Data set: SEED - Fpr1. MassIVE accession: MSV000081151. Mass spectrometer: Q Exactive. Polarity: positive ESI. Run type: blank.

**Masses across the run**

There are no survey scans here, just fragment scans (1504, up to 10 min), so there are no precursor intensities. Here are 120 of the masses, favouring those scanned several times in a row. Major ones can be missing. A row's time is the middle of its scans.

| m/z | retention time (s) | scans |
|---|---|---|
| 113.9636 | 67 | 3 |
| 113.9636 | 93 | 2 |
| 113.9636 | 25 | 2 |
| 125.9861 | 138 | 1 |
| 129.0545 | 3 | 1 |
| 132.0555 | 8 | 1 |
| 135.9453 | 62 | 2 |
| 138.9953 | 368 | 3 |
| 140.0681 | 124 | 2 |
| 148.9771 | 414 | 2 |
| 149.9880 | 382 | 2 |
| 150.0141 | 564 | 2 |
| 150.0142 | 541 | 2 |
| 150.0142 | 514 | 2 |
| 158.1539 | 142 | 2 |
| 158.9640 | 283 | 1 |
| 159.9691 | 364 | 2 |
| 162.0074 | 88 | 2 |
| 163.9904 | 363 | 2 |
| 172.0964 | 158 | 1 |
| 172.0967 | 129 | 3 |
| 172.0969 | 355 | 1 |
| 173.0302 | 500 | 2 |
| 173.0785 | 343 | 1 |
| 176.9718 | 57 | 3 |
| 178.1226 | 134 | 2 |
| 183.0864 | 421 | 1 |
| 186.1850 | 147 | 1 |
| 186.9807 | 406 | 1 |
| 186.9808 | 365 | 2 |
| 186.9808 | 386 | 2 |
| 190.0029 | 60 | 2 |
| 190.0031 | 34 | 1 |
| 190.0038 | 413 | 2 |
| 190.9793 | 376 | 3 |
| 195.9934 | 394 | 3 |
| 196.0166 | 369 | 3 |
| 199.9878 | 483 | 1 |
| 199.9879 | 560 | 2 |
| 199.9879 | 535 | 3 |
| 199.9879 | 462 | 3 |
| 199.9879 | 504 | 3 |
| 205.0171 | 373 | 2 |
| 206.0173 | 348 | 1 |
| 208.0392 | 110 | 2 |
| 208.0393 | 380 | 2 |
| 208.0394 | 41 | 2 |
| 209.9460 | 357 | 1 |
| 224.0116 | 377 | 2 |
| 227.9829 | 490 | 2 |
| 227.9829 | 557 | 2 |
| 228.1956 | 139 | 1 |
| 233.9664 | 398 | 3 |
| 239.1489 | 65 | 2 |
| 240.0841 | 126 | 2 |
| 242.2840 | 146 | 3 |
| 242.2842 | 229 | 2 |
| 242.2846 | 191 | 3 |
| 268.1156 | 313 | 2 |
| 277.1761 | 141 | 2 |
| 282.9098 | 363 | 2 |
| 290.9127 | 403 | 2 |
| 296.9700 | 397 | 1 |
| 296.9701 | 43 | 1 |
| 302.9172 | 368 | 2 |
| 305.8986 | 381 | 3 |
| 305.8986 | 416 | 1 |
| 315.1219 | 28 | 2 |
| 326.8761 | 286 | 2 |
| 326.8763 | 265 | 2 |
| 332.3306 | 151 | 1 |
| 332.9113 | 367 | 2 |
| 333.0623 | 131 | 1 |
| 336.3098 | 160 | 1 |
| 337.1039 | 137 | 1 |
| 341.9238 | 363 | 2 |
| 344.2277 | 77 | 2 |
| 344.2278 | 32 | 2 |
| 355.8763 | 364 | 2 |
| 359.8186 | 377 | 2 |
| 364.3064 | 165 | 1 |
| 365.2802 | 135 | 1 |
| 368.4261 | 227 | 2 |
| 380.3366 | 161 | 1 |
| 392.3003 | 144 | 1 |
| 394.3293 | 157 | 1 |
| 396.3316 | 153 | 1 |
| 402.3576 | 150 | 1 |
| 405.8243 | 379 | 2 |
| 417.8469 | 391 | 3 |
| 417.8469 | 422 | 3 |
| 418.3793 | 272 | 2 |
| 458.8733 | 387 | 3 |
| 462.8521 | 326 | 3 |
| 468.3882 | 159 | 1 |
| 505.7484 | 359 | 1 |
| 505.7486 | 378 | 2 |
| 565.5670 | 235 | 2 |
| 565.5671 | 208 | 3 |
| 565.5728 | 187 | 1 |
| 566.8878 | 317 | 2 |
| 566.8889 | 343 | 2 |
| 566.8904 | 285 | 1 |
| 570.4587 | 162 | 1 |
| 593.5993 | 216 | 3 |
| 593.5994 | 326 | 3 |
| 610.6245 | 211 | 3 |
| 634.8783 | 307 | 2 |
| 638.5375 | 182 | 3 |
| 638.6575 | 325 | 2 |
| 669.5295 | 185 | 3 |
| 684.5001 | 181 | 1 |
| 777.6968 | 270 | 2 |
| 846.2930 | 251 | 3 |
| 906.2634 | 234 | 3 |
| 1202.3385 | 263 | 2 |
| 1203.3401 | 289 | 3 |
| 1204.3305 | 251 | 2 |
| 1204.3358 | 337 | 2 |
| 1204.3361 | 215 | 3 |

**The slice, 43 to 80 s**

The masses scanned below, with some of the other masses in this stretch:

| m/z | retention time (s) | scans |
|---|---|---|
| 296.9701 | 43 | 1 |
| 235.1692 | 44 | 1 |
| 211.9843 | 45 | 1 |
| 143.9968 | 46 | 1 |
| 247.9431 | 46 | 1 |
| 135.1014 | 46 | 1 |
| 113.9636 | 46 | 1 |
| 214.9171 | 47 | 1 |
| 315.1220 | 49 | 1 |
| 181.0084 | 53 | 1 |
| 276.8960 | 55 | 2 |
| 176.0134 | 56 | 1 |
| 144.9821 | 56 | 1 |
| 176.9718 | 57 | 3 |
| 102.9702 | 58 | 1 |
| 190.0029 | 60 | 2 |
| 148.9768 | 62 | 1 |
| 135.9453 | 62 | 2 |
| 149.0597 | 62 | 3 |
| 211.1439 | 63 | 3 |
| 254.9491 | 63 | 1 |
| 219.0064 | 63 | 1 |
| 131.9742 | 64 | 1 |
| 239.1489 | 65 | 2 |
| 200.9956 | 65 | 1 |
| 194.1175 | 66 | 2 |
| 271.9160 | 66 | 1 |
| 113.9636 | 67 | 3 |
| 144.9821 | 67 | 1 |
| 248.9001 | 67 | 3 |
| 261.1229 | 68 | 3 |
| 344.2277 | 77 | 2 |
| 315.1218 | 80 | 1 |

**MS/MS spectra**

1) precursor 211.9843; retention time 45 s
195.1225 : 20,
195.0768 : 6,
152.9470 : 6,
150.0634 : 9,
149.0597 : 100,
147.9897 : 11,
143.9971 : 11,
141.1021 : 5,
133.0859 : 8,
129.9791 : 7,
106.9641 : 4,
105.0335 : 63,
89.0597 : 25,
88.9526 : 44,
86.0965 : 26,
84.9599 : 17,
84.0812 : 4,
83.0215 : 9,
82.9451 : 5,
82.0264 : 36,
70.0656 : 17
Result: Not annotated.

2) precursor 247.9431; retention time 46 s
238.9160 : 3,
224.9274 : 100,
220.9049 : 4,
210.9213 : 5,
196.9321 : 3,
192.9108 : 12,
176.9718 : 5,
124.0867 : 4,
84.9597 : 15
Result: Likely inorganic or metal-containing ion. (p = 0.80)

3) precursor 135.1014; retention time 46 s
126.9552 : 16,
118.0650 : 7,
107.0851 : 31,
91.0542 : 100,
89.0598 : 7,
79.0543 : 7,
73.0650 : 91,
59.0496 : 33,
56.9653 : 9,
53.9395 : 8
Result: Assigned product ions: 73.0650 C4H9O+, 59.0496 C3H7O+. C6H15O3+; most likely C6H14O3 as [M+H]+. No structure assigned.

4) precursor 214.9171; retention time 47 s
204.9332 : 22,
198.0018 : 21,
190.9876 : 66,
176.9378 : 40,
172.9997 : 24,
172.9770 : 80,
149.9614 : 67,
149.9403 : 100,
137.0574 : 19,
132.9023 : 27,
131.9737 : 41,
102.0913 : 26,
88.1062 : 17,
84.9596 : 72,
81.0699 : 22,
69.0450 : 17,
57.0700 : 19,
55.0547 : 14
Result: Unknown.

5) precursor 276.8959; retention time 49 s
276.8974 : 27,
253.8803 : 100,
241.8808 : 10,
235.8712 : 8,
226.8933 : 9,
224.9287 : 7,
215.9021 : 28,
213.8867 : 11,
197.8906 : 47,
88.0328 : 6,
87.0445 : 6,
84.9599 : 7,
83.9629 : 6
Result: Likely inorganic or metal-containing ion. (p = 0.80)

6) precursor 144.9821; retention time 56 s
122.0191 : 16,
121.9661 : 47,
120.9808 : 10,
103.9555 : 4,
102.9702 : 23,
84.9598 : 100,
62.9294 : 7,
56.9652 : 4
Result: Likely inorganic or metal-containing ion. (p = 0.80)

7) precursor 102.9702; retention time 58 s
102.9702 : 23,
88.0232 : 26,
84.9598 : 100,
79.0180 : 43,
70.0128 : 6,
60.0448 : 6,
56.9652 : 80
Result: Precursor loses H2O to 84.9598, CH2O2 to 56.9652.

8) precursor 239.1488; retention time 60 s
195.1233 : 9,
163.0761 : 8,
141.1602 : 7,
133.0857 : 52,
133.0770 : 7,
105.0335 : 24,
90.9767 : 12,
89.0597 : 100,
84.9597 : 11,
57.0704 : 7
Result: Peaks explained: 195.1233 C8H19O5+, 133.0857 C6H13O3+, 105.0335 C7H5O+, 89.0597 C4H9O2+. Likely pentaethylene glycol, OCCOCCOCCOCCOCCO (C10H22O6, [M+H]+). (p = 0.86). Likely class: Organooxygen compounds.
Possible structures for C10H22O6 [M+H]+ (probability): pentaethylene glycol, OCCOCCOCCOCCOCCO, p=86%; none of these, p=14%

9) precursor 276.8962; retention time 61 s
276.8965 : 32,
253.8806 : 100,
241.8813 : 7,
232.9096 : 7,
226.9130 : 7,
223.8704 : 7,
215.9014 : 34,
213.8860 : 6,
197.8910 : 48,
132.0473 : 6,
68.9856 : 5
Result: Likely inorganic or metal-containing ion. (p = 0.80)

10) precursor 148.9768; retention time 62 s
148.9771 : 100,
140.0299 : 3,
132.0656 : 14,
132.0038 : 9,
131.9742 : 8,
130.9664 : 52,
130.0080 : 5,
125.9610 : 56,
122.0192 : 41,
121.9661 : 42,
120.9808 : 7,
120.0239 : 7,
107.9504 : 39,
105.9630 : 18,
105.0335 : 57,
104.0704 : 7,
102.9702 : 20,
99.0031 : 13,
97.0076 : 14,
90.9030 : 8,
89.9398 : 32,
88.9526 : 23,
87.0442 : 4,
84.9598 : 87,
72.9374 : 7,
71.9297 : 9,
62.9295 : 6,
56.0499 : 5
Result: Likely inorganic or metal-containing ion. (p = 0.80)

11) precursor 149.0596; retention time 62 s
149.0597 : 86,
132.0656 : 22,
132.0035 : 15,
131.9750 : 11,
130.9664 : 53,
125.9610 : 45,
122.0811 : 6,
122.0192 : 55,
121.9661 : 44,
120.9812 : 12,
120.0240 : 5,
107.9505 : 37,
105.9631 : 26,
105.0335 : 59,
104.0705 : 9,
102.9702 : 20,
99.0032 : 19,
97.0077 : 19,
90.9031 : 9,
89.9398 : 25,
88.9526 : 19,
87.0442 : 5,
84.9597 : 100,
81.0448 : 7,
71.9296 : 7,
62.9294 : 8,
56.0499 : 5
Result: Best ion formula, uncertain: C9H9O2+. May be an in-source fragment. Some main peaks are unassigned, so the spectrum may be mixed.

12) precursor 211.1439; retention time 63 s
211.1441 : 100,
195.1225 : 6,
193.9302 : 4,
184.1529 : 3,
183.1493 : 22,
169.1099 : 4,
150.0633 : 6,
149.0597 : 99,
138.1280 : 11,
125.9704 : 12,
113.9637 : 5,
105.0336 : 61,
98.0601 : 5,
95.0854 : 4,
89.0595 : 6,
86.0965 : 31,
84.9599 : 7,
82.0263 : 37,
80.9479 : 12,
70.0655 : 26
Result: Assigned product ions: 183.1493 C10H19N2O+, 105.0336 C7H5O+, 86.0965 C5H12N+, 70.0655 C4H8N+. The ion is C11H19N2O2+.

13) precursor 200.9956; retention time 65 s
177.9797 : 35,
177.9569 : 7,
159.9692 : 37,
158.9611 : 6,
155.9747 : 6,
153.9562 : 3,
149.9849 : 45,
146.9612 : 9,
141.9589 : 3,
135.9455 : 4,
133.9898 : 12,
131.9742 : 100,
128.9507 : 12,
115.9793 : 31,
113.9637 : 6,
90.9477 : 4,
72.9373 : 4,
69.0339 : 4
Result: Likely inorganic or metal-containing ion. (p = 0.80)

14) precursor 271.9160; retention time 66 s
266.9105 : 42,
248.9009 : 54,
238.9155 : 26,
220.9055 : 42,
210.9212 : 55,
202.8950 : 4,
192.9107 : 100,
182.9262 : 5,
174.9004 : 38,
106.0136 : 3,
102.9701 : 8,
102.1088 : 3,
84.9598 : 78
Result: Likely inorganic or metal-containing ion. (p = 0.80)

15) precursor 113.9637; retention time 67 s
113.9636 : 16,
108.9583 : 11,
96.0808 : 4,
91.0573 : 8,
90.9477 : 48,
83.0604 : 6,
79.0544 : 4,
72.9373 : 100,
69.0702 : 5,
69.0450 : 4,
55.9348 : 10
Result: Likely iron adduct ion: FeC2H4NO+. (p = 0.97)

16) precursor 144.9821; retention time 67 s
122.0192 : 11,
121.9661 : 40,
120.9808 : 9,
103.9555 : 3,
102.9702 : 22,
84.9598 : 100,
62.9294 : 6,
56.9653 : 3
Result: Likely inorganic or metal-containing ion. (p = 0.80)

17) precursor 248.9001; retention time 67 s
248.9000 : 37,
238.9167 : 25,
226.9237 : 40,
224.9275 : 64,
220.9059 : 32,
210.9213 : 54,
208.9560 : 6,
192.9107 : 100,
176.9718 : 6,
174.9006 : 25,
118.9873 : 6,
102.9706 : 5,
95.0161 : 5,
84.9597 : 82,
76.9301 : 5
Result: Likely inorganic or metal-containing ion. (p = 0.80)

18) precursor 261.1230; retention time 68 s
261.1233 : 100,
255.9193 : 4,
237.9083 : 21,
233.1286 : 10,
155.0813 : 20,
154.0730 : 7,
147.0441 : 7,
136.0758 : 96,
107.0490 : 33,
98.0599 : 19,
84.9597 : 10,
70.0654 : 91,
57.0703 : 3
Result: Assigned ions: 136.0758 C8H10NO+, 107.0490 C7H7O+, 70.0654 C4H8N+. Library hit: cyclo(tyrosyl-prolyl); C14H16N2O3; [M+H]+; O=C1NC(Cc2ccc(O)cc2)C(=O)N2CCCC12.

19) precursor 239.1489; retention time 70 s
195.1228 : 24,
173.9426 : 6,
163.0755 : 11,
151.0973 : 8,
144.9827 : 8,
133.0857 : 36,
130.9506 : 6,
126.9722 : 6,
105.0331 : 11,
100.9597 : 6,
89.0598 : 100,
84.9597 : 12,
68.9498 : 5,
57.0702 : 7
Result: Fragment formulas: 195.1228 C8H19O5+, 133.0857 C6H13O3+, 105.0331 C7H5O+, 89.0598 C4H9O2+. Likely pentaethylene glycol, OCCOCCOCCOCCOCCO (C10H22O6, [M+H]+). (p = 0.83).
Possible structures for C10H22O6 [M+H]+ (probability): pentaethylene glycol, OCCOCCOCCOCCOCCO, p=83%; none of these, p=17%

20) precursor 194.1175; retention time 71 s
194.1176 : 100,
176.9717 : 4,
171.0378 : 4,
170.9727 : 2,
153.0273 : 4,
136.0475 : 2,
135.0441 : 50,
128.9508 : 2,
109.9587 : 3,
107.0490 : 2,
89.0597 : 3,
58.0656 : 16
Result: The ion is C11H16NO2+. A better scan would help confirm this. (p = 0.97).
Possible structures (probability): 4-[2-(methylamino)propyl]benzoic acid, CNC(C)Cc1ccc(C(=O)O)cc1 as [M+H]+, p=5%; 3,4-Methylenedioxy-N-methylamphetamine (MDMA), CNC(C)Cc1ccc2c(c1)OCO2 as [M+H]+, p=5%; (4-carboxyphenyl)methyl-trimethylazanium, C[N+](C)(C)Cc1ccc(C(=O)O)cc1 as [M]+, p=5%; none of these, p=85%

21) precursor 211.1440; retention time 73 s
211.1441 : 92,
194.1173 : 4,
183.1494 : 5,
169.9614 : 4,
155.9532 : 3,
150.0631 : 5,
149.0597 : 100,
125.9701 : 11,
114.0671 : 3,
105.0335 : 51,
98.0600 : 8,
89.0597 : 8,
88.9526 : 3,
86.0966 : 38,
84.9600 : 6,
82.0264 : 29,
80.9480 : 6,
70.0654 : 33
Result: The ion is C11H19N2O2+.

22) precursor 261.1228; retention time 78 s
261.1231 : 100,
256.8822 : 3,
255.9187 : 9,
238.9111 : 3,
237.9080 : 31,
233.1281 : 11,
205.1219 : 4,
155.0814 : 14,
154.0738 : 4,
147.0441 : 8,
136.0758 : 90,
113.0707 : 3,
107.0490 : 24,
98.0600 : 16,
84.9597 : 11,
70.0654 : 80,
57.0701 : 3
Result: Level 2: cyclo(tyrosyl-prolyl) | C14H16N2O3 | [M+H]+ | O=C1NC(Cc2ccc(O)cc2)C(=O)N2CCCC12

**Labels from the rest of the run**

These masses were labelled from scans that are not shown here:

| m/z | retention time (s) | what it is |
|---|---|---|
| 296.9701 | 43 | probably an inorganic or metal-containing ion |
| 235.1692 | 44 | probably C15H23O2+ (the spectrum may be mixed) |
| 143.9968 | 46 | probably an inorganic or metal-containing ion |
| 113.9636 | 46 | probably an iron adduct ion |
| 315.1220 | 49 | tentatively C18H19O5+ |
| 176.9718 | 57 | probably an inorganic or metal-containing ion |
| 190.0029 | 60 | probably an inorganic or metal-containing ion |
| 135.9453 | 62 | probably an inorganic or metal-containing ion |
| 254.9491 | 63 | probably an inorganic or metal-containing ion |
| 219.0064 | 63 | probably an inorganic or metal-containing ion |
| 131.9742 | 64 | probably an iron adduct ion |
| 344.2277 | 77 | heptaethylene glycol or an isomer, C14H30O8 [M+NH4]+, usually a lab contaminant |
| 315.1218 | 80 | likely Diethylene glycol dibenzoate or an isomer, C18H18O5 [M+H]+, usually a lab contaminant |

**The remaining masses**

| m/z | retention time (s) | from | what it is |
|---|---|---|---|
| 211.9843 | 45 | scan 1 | unknown |
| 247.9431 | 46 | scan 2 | probably an inorganic or metal-containing ion |
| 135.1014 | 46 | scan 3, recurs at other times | probably C6H14O3 [M+H]+ (perhaps background, or a peak's tail) |
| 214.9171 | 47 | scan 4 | unknown |
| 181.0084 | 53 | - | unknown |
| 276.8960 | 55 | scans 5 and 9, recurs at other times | probably an inorganic or metal-containing ion (perhaps background, or a peak's tail) |
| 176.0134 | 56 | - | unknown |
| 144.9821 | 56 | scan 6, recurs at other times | probably an inorganic or metal-containing ion (perhaps background, or a peak's tail) |
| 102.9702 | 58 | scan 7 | unknown |
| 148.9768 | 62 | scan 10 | probably an inorganic or metal-containing ion |
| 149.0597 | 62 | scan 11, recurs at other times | tentatively C9H9O2+ (the spectrum may be mixed) (perhaps background, or a peak's tail) |
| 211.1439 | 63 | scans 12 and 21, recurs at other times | probably C11H19N2O2+ (perhaps background, or a peak's tail) |
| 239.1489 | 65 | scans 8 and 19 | likely pentaethylene glycol, C10H22O6 [M+H]+, usually a lab contaminant |
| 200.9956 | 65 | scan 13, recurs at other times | probably an inorganic or metal-containing ion (perhaps background, or a peak's tail) |
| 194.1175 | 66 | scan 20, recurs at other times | probably C11H16NO2+ (perhaps background, or a peak's tail) |
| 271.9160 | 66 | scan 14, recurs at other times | probably an inorganic or metal-containing ion (perhaps background, or a peak's tail) |
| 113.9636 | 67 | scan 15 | probably an iron adduct ion |
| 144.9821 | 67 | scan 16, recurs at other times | probably an inorganic or metal-containing ion (perhaps background, or a peak's tail) |
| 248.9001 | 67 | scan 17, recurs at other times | probably an inorganic or metal-containing ion (perhaps background, or a peak's tail) |
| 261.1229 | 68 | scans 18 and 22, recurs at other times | putatively cyclo(tyrosyl-prolyl), C14H16N2O3 [M+H]+ (perhaps background, or a peak's tail) |